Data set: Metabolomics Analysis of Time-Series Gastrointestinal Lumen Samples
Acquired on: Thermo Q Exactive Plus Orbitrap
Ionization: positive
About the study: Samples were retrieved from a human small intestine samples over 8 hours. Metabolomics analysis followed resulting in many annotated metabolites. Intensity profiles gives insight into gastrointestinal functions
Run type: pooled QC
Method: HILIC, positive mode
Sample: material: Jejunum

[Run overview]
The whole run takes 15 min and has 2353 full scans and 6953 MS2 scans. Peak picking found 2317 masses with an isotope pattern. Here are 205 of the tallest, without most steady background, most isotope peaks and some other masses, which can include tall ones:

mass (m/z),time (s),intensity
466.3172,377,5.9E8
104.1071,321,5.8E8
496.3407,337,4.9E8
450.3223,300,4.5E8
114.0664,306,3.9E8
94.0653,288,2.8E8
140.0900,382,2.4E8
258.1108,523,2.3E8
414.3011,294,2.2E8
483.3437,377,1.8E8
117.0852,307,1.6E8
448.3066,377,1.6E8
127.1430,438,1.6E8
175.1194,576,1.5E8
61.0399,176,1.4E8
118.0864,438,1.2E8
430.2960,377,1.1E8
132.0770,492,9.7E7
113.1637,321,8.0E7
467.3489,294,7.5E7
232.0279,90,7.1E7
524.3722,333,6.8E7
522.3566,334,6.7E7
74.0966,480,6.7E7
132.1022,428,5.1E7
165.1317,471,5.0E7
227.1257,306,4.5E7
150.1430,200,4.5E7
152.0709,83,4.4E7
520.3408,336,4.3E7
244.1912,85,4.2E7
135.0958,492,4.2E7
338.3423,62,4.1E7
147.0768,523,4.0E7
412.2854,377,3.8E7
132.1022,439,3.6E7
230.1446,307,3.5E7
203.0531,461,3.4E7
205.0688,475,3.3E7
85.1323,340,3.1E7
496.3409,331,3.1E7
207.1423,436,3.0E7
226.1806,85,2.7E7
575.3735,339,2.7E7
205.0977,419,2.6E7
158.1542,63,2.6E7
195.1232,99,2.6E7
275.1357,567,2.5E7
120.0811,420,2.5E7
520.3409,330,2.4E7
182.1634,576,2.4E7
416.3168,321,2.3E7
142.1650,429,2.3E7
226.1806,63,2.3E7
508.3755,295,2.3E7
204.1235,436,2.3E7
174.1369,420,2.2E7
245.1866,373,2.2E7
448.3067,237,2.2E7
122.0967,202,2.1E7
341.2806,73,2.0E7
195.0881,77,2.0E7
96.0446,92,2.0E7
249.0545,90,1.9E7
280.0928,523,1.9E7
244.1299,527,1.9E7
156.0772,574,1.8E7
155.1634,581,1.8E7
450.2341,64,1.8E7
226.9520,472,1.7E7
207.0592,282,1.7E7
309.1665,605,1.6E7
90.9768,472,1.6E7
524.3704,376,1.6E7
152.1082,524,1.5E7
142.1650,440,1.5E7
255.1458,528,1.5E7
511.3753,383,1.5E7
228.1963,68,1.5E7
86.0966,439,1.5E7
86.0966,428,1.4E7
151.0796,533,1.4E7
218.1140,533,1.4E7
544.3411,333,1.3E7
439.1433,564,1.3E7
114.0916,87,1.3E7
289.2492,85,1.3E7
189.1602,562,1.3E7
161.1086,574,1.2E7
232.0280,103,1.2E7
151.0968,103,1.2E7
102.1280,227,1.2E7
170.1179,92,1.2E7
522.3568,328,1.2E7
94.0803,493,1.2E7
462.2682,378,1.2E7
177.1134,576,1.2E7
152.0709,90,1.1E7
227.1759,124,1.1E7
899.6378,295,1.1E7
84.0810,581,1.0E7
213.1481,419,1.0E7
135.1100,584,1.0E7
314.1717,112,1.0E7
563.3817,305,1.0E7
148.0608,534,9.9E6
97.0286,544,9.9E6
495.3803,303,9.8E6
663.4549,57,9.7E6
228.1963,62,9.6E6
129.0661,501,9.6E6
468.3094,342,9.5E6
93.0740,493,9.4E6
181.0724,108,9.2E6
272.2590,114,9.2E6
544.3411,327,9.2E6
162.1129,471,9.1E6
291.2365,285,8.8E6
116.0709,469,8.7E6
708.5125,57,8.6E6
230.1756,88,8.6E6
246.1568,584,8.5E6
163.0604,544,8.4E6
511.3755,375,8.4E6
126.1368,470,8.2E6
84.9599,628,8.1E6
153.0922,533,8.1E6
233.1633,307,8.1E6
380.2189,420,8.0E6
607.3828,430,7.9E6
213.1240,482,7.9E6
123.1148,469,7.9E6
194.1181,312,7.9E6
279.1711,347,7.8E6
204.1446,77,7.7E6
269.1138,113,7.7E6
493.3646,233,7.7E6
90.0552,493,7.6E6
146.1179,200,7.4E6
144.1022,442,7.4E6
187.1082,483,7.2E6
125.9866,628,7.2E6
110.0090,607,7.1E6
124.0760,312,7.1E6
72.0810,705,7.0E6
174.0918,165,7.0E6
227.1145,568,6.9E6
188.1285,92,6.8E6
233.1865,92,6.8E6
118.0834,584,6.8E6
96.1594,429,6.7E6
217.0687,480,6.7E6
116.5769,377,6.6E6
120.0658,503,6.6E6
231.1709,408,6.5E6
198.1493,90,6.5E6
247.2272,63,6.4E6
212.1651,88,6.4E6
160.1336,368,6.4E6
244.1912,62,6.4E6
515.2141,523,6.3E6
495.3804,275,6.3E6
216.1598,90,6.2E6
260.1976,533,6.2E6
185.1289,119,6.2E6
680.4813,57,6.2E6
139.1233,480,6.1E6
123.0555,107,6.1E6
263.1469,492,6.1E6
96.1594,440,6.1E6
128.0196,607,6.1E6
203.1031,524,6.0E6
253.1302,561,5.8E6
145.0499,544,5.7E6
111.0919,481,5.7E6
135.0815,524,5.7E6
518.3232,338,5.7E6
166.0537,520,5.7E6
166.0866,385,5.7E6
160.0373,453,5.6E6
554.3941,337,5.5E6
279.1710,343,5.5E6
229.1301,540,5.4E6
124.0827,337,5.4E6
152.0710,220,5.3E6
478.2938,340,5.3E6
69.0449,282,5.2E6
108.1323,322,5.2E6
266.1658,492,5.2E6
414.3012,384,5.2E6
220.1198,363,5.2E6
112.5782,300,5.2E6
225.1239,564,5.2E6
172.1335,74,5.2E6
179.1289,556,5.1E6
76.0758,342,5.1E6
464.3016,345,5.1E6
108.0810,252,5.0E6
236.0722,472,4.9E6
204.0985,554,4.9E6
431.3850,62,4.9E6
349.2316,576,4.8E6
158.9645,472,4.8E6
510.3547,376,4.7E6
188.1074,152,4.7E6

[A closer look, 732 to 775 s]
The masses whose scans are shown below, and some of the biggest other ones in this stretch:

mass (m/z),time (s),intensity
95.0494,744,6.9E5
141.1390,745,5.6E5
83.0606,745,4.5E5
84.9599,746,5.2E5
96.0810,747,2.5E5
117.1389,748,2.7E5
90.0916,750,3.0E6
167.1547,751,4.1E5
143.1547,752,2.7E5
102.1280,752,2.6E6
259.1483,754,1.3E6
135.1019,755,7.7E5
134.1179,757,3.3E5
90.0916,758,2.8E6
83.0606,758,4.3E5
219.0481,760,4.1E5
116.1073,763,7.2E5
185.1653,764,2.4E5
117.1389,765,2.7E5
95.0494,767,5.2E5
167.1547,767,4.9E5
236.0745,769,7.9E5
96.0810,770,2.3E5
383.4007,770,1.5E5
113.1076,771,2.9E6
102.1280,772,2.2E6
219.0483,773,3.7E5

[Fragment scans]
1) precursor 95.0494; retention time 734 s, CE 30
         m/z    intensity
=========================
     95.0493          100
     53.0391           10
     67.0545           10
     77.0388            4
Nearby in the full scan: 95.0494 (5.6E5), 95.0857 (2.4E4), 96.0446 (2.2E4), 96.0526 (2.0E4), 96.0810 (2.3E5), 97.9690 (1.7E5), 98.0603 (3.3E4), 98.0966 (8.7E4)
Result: C6H7O+; most likely C6H6O as [M+H]+. No structure assigned.
Candidates for C6H6O [M+H]+, with the chance of each:
  Phenol, Oc1ccccc1 (0.43)
  not listed (0.57)
Fragment ions:
  m/z 95.0493 precursor
  m/z 77.0388 C6H5+ (loss of H2O)
  m/z 67.0545 C5H7+ (loss of CO)
  m/z 53.0391 C4H5+ (loss of C2H2O)

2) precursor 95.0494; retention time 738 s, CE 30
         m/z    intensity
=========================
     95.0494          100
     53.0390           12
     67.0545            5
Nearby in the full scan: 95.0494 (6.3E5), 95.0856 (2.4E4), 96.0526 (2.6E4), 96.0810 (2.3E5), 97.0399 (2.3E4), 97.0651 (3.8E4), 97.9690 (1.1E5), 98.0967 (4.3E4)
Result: C6H7O+; most likely C6H6O as [M+H]+. No structure assigned.
Candidates for C6H6O [M+H]+, with the chance of each:
  Phenol, Oc1ccccc1 (0.41)
  bicyclo[2.2.0]hex-5-en-2-one, O=C1CC2C=CC12 (0.04)
  not listed (0.55)
Fragment ions:
  m/z 95.0494 precursor
  m/z 67.0545 C5H7+ (loss of CO)
  m/z 53.0390 C4H5+ (loss of C2H2O)

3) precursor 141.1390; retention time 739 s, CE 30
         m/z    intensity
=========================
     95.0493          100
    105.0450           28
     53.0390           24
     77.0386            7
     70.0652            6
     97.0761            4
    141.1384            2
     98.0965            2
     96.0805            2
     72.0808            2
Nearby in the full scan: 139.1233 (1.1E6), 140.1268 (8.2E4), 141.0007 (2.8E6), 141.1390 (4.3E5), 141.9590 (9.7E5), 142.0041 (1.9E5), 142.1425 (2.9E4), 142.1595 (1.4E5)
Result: C8H17N2+; most likely C8H16N2 as [M+H]+. No structure assigned. Some main peaks are unassigned, so the spectrum may be mixed. The spectrum may be mixed.

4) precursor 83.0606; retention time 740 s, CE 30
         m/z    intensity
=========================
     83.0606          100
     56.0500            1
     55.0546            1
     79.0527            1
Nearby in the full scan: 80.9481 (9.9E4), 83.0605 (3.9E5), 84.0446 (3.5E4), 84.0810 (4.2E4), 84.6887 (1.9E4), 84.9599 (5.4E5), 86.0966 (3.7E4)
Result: C4H7N2+; most likely C4H6N2 as [M+H]+. No structure assigned.

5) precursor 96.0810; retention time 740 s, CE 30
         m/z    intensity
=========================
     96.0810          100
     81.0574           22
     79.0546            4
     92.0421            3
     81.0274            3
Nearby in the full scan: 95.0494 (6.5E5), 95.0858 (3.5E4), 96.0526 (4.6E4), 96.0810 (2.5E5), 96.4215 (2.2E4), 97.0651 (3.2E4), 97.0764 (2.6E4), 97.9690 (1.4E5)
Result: C6H10N+; most likely C6H9N as [M+H]+. No structure assigned.
Candidates for C6H9N [M+H]+, with the chance of each:
  2,5-Dimethyl-1H-pyrrole, Cc1ccc(C)[nH]1 (0.37)
  not listed (0.63)
Fragment ions:
  m/z 96.0810 precursor
  m/z 79.0546 C6H7+ (loss of NH3)

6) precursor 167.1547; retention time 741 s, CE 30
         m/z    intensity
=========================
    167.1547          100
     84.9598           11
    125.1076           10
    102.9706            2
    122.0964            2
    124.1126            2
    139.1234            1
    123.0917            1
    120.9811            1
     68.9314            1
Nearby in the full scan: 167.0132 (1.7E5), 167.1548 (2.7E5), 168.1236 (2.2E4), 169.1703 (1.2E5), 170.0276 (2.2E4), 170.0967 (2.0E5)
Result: The ion is C10H19N2+.
Fragment ions:
  m/z 167.1547 precursor
  m/z 139.1234 C8H15N2+ (loss of C2H4)
  m/z 125.1076 C7H13N2+ (loss of C3H6)
  m/z 124.1126 C8H14N+ (loss of C2H5N)
  m/z 123.0917 C7H11N2+ (loss of C3H8)
  m/z 122.0964 C8H12N+ (loss of C2H7N)

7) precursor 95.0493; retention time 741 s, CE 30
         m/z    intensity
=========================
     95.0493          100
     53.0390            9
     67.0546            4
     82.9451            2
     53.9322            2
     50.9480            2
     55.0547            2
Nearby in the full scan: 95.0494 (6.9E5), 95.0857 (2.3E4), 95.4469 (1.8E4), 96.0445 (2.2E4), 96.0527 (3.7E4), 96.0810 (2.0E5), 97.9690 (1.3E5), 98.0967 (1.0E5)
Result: C6H7O+; most likely C6H6O as [M+H]+. No structure assigned.
Candidates for C6H6O [M+H]+, with the chance of each:
  Phenol, Oc1ccccc1 (0.23)
  bicyclo[2.2.0]hex-5-en-2-one, O=C1CC2C=CC12 (0.07)
  hex-3-en-5-yn-2-one, C#CC=CC(C)=O (0.03)
  not listed (0.67)
Fragment ions:
  m/z 95.0493 precursor
  m/z 67.0546 C5H7+ (loss of CO)
  m/z 53.0390 C4H5+ (loss of C2H2O)

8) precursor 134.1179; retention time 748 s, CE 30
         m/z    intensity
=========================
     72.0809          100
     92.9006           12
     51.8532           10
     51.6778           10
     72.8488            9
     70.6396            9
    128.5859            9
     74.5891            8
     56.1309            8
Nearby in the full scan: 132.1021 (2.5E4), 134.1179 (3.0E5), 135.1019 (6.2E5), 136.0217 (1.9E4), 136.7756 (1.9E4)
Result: C6H16NO2+; most likely C6H15NO2 as [M+H]+. No structure assigned.
Candidates for C6H15NO2 [M+H]+, with the chance of each:
  2-[2-(ethylamino)ethoxy]ethanol, CCNCCOCCO (0.08)
  2-(2-(Dimethylamino)ethoxy)ethanol, CN(C)CCOCCO (0.04)
  not listed (0.88)
Fragment ions:
  m/z 72.0809 C4H10N+ (loss of C2H6O2)

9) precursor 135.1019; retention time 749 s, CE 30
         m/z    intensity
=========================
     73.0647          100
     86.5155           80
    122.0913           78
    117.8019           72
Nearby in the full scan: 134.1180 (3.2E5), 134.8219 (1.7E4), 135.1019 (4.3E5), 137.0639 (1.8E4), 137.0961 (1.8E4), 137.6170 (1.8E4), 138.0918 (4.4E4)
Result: The ion is C6H15O3+. A better scan would help confirm this. Some main peaks are unassigned, so the spectrum may be mixed.

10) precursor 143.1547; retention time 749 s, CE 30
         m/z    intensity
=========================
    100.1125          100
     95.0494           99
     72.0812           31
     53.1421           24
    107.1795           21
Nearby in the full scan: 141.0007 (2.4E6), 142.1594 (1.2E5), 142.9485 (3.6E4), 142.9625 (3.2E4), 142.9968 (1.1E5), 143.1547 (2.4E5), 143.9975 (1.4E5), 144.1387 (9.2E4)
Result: The ion is C8H19N2+. Some main peaks are unassigned, so the spectrum may be mixed.

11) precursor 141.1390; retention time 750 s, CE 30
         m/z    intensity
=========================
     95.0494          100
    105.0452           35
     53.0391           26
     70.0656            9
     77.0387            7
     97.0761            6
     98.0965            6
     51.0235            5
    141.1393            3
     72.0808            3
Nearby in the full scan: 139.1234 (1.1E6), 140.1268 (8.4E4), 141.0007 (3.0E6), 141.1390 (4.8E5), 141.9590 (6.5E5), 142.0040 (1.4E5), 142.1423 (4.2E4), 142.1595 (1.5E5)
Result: C8H17N2+; most likely C8H16N2 as [M+H]+. No structure assigned. Some main peaks are unassigned, so the spectrum may be mixed. The spectrum may be mixed.

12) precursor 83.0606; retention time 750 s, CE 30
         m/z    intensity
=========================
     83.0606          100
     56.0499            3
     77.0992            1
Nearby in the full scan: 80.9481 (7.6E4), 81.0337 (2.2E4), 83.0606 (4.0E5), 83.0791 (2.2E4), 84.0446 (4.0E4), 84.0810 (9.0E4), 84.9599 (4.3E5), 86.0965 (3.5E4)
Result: C4H7N2+; most likely C4H6N2 as [M+H]+. No structure assigned. A better scan would help confirm this.
Candidates for C4H6N2 [M+H]+, with the chance of each:
  Fomepizole, Cc1cn[nH]c1 (0.30)
  not listed (0.70)
Fragment ions:
  m/z 83.0606 precursor
  m/z 56.0499 C3H6N+ (loss of HCN)

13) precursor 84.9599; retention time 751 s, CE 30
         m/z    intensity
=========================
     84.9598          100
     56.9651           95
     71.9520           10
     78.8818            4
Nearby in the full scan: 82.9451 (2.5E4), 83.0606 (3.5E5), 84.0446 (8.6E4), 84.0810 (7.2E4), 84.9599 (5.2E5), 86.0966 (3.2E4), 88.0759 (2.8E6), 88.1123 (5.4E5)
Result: Reads as inorganic or metal-containing ion. A better scan would help confirm this.

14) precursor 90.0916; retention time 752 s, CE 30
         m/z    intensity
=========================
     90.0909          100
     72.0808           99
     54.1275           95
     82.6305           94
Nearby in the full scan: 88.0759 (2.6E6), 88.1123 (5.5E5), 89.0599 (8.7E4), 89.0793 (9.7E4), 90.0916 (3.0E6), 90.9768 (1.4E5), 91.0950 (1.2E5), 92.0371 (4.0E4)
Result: The ion is C4H12NO+. A better scan would help confirm this.

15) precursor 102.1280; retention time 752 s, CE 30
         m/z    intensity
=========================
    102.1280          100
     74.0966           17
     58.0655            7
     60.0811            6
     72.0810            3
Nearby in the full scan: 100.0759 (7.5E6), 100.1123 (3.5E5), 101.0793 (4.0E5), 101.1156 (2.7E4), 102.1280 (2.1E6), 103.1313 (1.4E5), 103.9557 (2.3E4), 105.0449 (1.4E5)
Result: [M+H]+ of C6H15N; best candidate, uncertain: Triethylamine, CCN(CC)CC. Likely class: Organonitrogen compounds.
Candidates for C6H15N [M+H]+, with the chance of each:
  Triethylamine, CCN(CC)CC (0.59)
  not listed (0.41)
Fragment ions:
  m/z 102.1280 precursor
  m/z 74.0966 C4H12N+ (loss of C2H4)
  m/z 72.0810 C4H10N+ (loss of C2H6)
  m/z 60.0811 C3H10N+ (loss of C3H6)
  m/z 58.0655 C3H8N+ (loss of C3H8)

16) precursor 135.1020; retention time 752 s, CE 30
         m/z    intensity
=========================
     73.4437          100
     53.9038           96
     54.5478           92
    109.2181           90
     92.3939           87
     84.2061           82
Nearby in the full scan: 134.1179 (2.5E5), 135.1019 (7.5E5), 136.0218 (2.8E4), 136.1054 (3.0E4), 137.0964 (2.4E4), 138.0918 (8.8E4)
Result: The ion is C6H15O3+. A better scan would help confirm this. Some main peaks are unassigned, so the spectrum may be mixed.

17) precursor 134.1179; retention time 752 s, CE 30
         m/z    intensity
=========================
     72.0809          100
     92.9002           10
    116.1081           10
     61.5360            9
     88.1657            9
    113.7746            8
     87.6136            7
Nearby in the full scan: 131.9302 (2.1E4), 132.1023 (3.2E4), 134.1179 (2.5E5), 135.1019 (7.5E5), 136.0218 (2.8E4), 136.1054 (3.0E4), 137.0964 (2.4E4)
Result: C6H16NO2+; most likely C6H15NO2 as [M+H]+. No structure assigned.
Candidates for C6H15NO2 [M+H]+, with the chance of each:
  Ethyl diethanolamine, CCN(CCO)CCO (0.13)
  2-(2-(Dimethylamino)ethoxy)ethanol, CN(C)CCOCCO (0.05)
  2-(3-amino-2-methylpropoxy)ethanol, CC(CN)COCCO (0.05)
  not listed (0.77)
Fragment ions:
  m/z 116.1081 C6H14NO+ (loss of H2O)
  m/z 72.0809 C4H10N+ (loss of C2H6O2)

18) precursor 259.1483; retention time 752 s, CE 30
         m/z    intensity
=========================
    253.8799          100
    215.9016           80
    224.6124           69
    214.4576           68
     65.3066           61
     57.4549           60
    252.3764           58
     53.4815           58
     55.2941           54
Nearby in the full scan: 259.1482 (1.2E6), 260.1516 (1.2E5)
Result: Reads as inorganic or metal-containing ion. A better scan would help confirm this.

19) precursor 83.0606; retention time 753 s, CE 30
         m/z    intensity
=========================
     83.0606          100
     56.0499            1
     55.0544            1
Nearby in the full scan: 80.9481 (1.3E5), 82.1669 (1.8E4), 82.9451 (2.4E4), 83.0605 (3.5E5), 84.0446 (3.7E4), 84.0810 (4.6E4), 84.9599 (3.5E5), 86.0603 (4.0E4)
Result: C4H7N2+; most likely C4H6N2 as [M+H]+. No structure assigned.
Candidates for C4H6N2 [M+H]+, with the chance of each:
  Fomepizole, Cc1cn[nH]c1 (0.35)
  4-methylimidazole, Cc1cnc[nH]1 (0.05)
  N-methylpyrazole, Cn1cccn1 (0.04)
  5-methyl-1H-pyrazole, Cc1ccn[nH]1 (0.03)
  1-Methylimidazole, Cn1ccnc1 (0.03)
  not listed (0.50)
Fragment ions:
  m/z 83.0606 precursor
  m/z 56.0499 C3H6N+ (loss of HCN)

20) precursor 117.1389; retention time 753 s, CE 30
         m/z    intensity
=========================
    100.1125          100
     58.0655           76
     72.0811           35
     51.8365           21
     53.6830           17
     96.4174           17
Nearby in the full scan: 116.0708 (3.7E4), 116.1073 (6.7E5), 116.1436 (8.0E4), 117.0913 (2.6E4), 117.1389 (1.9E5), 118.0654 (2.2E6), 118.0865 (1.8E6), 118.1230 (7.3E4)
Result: C6H17N2+; most likely C6H16N2 as [M+H]+. No structure assigned. Likely class: Organonitrogen compounds.
Fragment ions:
  m/z 100.1125 C6H14N+ (loss of NH3)
  m/z 72.0811 C4H10N+ (loss of C2H7N)
  m/z 58.0655 C3H8N+ (loss of C3H9N)

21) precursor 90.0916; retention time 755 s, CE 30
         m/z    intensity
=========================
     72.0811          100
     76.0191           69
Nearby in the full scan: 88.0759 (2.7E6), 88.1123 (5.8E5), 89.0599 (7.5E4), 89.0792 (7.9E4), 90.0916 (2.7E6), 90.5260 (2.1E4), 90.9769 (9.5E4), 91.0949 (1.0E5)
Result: C4H12NO+; most likely C4H11NO as [M+H]+. No structure assigned.
Candidates for C4H11NO [M+H]+, with the chance of each:
  Dimethylethanolamine, CN(C)CCO (0.11)
  2-(ethylamino)ethanol, CCNCCO (0.04)
  not listed (0.85)
Fragment ions:
  m/z 72.0811 C4H10N+ (loss of H2O)

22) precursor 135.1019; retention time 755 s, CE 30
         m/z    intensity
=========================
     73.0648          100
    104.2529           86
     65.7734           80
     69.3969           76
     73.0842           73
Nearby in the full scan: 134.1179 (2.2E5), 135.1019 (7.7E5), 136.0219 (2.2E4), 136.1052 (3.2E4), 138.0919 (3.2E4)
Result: The ion is C6H15O3+. A better scan would help confirm this. Some main peaks are unassigned, so the spectrum may be mixed.

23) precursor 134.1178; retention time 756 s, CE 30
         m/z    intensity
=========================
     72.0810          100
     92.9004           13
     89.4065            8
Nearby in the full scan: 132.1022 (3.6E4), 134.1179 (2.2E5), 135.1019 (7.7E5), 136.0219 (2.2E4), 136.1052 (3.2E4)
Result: C6H16NO2+; most likely C6H15NO2 as [M+H]+. No structure assigned.
Candidates for C6H15NO2 [M+H]+, with the chance of each:
  2-[2-(ethylamino)ethoxy]ethanol, CCNCCOCCO (0.08)
  2-(2-(Dimethylamino)ethoxy)ethanol, CN(C)CCOCCO (0.04)
  not listed (0.88)
Fragment ions:
  m/z 72.0810 C4H10N+ (loss of C2H6O2)

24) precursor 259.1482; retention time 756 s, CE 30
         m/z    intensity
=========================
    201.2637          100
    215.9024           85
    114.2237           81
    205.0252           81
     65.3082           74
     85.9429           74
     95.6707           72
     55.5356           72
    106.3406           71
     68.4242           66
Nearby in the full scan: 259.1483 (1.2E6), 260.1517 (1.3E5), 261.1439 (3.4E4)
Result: Reads as inorganic or metal-containing ion. A better scan would help confirm this.

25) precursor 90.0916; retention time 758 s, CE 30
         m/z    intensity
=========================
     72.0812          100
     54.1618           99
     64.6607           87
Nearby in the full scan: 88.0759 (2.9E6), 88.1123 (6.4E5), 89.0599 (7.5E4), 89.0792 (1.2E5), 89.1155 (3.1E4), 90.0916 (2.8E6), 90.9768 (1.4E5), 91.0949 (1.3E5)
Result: The ion is C4H12NO+. A better scan would help confirm this. Some main peaks are unassigned, so the spectrum may be mixed.

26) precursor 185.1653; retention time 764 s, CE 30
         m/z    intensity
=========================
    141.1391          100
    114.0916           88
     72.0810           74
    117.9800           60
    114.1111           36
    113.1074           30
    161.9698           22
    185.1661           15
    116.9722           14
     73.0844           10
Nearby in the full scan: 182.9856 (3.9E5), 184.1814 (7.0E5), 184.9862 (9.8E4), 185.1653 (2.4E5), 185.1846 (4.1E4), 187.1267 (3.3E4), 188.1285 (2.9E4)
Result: The ion is C10H21N2O+.
Fragment ions:
  m/z 185.1661 precursor
  m/z 141.1391 C8H17N2+ (loss of C2H4O)
  m/z 114.0916 C6H12NO+ (loss of C4H9N)
  m/z 113.1074 C6H13N2+ (loss of C4H8O)
  m/z 72.0810 C4H10N+ (loss of C6H11NO)

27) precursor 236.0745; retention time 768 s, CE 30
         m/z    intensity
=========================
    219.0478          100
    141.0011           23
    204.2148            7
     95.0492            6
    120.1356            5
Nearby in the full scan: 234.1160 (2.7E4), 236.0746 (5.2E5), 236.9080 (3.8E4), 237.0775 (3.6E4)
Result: [M+NH4]+ of C12H10O2S: Diphenylsulfone, O=S(=O)(c1ccccc1)c1ccccc1. Likely class: Benzene and substituted derivatives.
Candidates for C12H10O2S [M+NH4]+, with the chance of each:
  Diphenylsulfone, O=S(=O)(c1ccccc1)c1ccccc1 (0.95)
  not listed (0.05)
Fragment ions:
  m/z 219.0478 C12H11O2S+ (loss of NH3)
  m/z 141.0011 C6H5O2S+ (piece *S(=O)(=O)c1ccccc1)
  m/z 95.0492 C6H7O+ (loss of C6H7NOS)

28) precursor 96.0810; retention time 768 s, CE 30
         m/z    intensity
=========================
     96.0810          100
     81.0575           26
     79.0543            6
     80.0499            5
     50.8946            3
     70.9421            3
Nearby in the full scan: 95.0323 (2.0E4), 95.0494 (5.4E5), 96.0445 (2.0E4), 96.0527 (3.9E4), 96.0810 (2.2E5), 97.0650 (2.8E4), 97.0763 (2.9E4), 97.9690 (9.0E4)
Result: The ion is C6H10N+.
Fragment ions:
  m/z 96.0810 precursor
  m/z 80.0499 C5H6N+ (loss of CH4)
  m/z 79.0543 C6H7+ (loss of NH3)

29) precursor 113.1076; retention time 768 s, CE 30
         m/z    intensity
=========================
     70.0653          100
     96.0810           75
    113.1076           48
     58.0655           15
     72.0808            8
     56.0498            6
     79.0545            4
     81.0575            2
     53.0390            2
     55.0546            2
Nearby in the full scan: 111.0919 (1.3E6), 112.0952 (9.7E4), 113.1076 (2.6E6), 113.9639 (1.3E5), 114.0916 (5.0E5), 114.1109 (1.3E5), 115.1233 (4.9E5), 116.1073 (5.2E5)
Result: The ion is C6H13N2+.
Fragment ions:
  m/z 113.1076 precursor
  m/z 96.0810 C6H10N+ (loss of NH3)
  m/z 72.0808 C4H10N+ (loss of C2H3N)
  m/z 70.0653 C4H8N+ (loss of C2H5N)
  m/z 58.0655 C3H8N+ (loss of C3H5N)
  m/z 56.0498 C3H6N+ (loss of C3H7N)

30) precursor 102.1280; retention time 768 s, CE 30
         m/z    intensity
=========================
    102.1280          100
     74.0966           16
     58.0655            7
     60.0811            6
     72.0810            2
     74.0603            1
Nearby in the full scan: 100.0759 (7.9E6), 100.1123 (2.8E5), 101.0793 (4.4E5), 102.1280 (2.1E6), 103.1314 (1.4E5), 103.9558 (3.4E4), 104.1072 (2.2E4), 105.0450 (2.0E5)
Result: The ion is C6H16N+. Likely class: Organonitrogen compounds.
Fragment ions:
  m/z 102.1280 precursor
  m/z 74.0966 C4H12N+ (loss of C2H4)
  m/z 72.0810 C4H10N+ (loss of C2H6)
  m/z 60.0811 C3H10N+ (loss of C3H6)
  m/z 58.0655 C3H8N+ (loss of C3H8)

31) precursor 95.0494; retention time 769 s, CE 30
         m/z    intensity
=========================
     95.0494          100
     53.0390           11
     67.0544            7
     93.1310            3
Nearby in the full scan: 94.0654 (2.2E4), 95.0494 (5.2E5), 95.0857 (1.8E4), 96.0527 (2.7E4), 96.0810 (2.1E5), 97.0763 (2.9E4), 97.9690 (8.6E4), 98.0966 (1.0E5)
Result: The ion is C6H7O+.
Candidates, with the chance of each:
  2-ethynylbut-3-enal, C#CC(C=C)C=O as [M+H]+ (0.06)
  2-methyltricyclo[1.1.0.02,4]butane-1-carbaldehyde, CC12C3C1C32C=O as [M+H]+ (0.05)
  5-Methylfurfuryl alcohol, Cc1ccc(CO)o1 as [M+H-H2O]+ (0.05)
  not listed (0.84)
Fragment ions:
  m/z 95.0494 precursor
  m/z 67.0544 C5H7+ (loss of CO)
  m/z 53.0390 C4H5+ (loss of C2H2O)

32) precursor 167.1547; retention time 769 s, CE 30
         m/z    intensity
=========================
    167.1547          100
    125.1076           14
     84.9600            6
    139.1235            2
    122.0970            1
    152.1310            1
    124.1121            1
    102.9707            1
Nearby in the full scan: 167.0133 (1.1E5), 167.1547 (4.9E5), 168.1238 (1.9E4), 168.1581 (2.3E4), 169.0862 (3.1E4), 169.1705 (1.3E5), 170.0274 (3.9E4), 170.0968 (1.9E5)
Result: The ion is C10H19N2+.
Fragment ions:
  m/z 167.1547 precursor
  m/z 139.1235 C8H15N2+ (loss of C2H4)
  m/z 125.1076 C7H13N2+ (loss of C3H6)
  m/z 124.1121 C8H14N+ (loss of C2H5N)
  m/z 122.0970 C8H12N+ (loss of C2H7N)

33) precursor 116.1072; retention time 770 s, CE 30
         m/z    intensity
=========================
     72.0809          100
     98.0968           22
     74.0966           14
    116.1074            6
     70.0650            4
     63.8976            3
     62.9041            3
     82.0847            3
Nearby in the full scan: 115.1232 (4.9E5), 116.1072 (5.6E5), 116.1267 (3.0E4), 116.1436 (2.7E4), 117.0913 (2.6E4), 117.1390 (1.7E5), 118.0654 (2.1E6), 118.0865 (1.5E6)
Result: The ion is C6H14NO+.
Fragment ions:
  m/z 116.1074 precursor
  m/z 98.0968 C6H12N+ (loss of H2O)
  m/z 74.0966 C4H12N+ (loss of C2H2O)
  m/z 72.0809 C4H10N+ (loss of C2H4O)

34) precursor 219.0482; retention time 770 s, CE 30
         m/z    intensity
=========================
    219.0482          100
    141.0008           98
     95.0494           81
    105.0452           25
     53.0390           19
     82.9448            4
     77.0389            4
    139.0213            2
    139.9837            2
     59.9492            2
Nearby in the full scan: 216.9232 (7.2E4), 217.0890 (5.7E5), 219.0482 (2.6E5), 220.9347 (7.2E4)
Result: C12H11O2S+; most likely C12H10O2S as [M+H]+. No structure assigned. Likely class: Benzene and substituted derivatives.
Candidates for C12H10O2S [M+H]+, with the chance of each:
  Diphenylsulfone, O=S(=O)(c1ccccc1)c1ccccc1 (0.47)
  not listed (0.53)
Fragment ions:
  m/z 219.0482 precursor
  m/z 141.0008 C6H5O2S+ (loss of C6H6)
  m/z 95.0494 C6H7O+ (loss of C6H4OS)
  m/z 53.0390 C4H5+ (loss of C8H6O2S)

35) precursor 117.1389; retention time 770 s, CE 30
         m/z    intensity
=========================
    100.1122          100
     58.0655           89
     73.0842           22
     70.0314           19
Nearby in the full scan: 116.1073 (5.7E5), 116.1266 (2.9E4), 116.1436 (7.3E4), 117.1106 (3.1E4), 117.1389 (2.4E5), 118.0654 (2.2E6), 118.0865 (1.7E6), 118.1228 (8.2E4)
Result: C6H17N2+; most likely C6H16N2 as [M+H]+. No structure assigned. Likely class: Organonitrogen compounds.
Fragment ions:
  m/z 100.1122 C6H14N+ (loss of NH3)
  m/z 58.0655 C3H8N+ (loss of C3H9N)

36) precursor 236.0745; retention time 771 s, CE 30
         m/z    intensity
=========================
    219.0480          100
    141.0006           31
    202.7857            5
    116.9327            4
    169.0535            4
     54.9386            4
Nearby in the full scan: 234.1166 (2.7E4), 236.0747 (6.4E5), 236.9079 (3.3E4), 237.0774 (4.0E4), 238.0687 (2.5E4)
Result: The ion is C12H14NO2S+.
Fragment ions:
  m/z 219.0480 C12H11O2S+ (loss of NH3)
  m/z 141.0006 C6H5O2S+ (loss of C6H9N)

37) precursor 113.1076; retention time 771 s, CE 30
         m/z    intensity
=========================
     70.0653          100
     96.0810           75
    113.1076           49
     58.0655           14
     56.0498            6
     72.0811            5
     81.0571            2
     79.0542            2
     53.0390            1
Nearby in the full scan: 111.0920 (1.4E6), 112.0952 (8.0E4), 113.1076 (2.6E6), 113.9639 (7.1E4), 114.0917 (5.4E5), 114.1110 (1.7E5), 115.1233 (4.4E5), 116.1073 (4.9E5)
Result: The ion is C6H13N2+.
Fragment ions:
  m/z 113.1076 precursor
  m/z 96.0810 C6H10N+ (loss of NH3)
  m/z 72.0811 C4H10N+ (loss of C2H3N)
  m/z 70.0653 C4H8N+ (loss of C2H5N)
  m/z 58.0655 C3H8N+ (loss of C3H5N)
  m/z 56.0498 C3H6N+ (loss of C3H7N)

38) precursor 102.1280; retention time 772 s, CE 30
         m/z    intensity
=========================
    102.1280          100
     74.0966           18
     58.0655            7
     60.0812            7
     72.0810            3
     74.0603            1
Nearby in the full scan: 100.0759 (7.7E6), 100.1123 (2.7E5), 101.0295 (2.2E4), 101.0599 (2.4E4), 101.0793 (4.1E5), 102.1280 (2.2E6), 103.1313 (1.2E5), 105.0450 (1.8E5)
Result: The ion is C6H16N+. Likely class: Organonitrogen compounds.
Fragment ions:
  m/z 102.1280 precursor
  m/z 74.0966 C4H12N+ (loss of C2H4)
  m/z 72.0810 C4H10N+ (loss of C2H6)
  m/z 60.0812 C3H10N+ (loss of C3H6)
  m/z 58.0655 C3H8N+ (loss of C3H8)

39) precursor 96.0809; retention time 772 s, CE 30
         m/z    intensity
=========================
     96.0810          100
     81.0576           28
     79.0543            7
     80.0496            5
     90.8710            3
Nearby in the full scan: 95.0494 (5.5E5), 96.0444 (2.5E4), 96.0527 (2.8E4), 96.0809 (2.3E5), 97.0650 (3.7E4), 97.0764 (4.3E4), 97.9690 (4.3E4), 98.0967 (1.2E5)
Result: C6H10N+; most likely C6H9N as [M+H]+. No structure assigned.
Candidates for C6H9N [M+H]+, with the chance of each:
  2,5-Dimethyl-1H-pyrrole, Cc1ccc(C)[nH]1 (0.47)
  2,4-dimethyl-1H-pyrrole, Cc1c[nH]c(C)c1 (0.06)
  2,3-dimethyl-1H-pyrrole, Cc1cc[nH]c1C (0.05)
  3,4-dimethyl-1H-pyrrole, Cc1c[nH]cc1C (0.03)
  not listed (0.39)
Fragment ions:
  m/z 96.0810 precursor
  m/z 80.0496 C5H6N+ (loss of CH4)
  m/z 79.0543 C6H7+ (loss of NH3)

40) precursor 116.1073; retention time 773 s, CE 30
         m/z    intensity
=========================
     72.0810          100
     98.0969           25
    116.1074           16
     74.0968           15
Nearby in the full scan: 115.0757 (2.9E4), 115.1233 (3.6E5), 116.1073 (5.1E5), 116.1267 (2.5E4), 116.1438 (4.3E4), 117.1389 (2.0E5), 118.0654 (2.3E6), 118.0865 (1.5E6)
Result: The ion is C6H14NO+.
Fragment ions:
  m/z 116.1074 precursor
  m/z 98.0969 C6H12N+ (loss of H2O)
  m/z 74.0968 C4H12N+ (loss of C2H2O)
  m/z 72.0810 C4H10N+ (loss of C2H4O)

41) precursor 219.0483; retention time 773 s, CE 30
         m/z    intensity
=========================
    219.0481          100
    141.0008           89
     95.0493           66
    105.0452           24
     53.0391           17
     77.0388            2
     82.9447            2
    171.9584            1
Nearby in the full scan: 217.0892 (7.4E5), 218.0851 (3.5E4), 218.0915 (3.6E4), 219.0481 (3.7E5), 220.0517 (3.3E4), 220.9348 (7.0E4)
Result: C12H11O2S+; most likely C12H10O2S as [M+H]+. No structure assigned. Likely class: Benzene and substituted derivatives.
Candidates for C12H10O2S [M+H]+, with the chance of each:
  Diphenylsulfone, O=S(=O)(c1ccccc1)c1ccccc1 (0.47)
  not listed (0.53)
Fragment ions:
  m/z 219.0481 precursor
  m/z 141.0008 C6H5O2S+ (loss of C6H6)
  m/z 95.0493 C6H7O+ (loss of C6H4OS)
  m/z 53.0391 C4H5+ (loss of C8H6O2S)

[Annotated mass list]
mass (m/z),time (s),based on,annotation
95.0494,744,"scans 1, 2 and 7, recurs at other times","probably C6H6O [M+H]+ (perhaps background, or a peak's tail)"
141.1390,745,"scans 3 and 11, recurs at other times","probably C8H16N2 [M+H]+ (the spectrum may be mixed) (perhaps background, or a peak's tail)"
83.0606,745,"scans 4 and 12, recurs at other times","probably C4H6N2 [M+H]+ (perhaps background, or a peak's tail)"
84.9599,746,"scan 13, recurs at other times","probably an inorganic or metal-containing ion (perhaps background, or a peak's tail)"
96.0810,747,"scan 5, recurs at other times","probably C6H9N [M+H]+ (perhaps background, or a peak's tail)"
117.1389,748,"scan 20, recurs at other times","probably C6H16N2 [M+H]+ (perhaps background, or a peak's tail)"
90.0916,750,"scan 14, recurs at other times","probably C4H12NO+ (perhaps background, or a peak's tail)"
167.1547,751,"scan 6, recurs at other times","C10H19N2+ (perhaps background, or a peak's tail)"
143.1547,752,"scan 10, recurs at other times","probably C8H19N2+ (the spectrum may be mixed) (perhaps background, or a peak's tail)"
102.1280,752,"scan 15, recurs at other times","tentatively Triethylamine, C6H15N [M+H]+, usually a lab contaminant (perhaps background, or a peak's tail)"
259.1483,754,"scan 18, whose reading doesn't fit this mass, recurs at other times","unknown (perhaps background, or a peak's tail)"
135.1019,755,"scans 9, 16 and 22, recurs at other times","probably C6H15O3+ (the spectrum may be mixed) (perhaps background, or a peak's tail)"
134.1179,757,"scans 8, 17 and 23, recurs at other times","probably C6H15NO2 [M+H]+ (perhaps background, or a peak's tail)"
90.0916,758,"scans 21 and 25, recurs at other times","probably C4H11NO [M+H]+ (perhaps background, or a peak's tail)"
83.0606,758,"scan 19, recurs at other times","probably C4H6N2 [M+H]+ (perhaps background, or a peak's tail)"
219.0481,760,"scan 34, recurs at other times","probably C12H10O2S [M+H]+ (perhaps background, or a peak's tail)"
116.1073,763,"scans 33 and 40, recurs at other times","C6H14NO+ (perhaps background, or a peak's tail)"
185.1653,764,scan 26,C10H21N2O+
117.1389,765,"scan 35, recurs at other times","probably C6H16N2 [M+H]+ (perhaps background, or a peak's tail)"
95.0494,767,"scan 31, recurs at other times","C6H7O+ (perhaps background, or a peak's tail)"
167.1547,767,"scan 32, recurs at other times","C10H19N2+ (perhaps background, or a peak's tail)"
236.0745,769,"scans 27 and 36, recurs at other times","Diphenylsulfone, C12H10O2S [M+NH4]+, usually a lab contaminant (perhaps background, or a peak's tail)"
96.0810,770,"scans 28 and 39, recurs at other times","probably C6H9N [M+H]+ (perhaps background, or a peak's tail)"
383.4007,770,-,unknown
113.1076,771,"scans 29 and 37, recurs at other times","C6H13N2+ (perhaps background, or a peak's tail)"
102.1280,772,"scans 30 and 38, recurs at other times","C6H16N+ (perhaps background, or a peak's tail)"
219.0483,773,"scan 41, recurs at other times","probably C12H10O2S [M+H]+ (perhaps background, or a peak's tail)"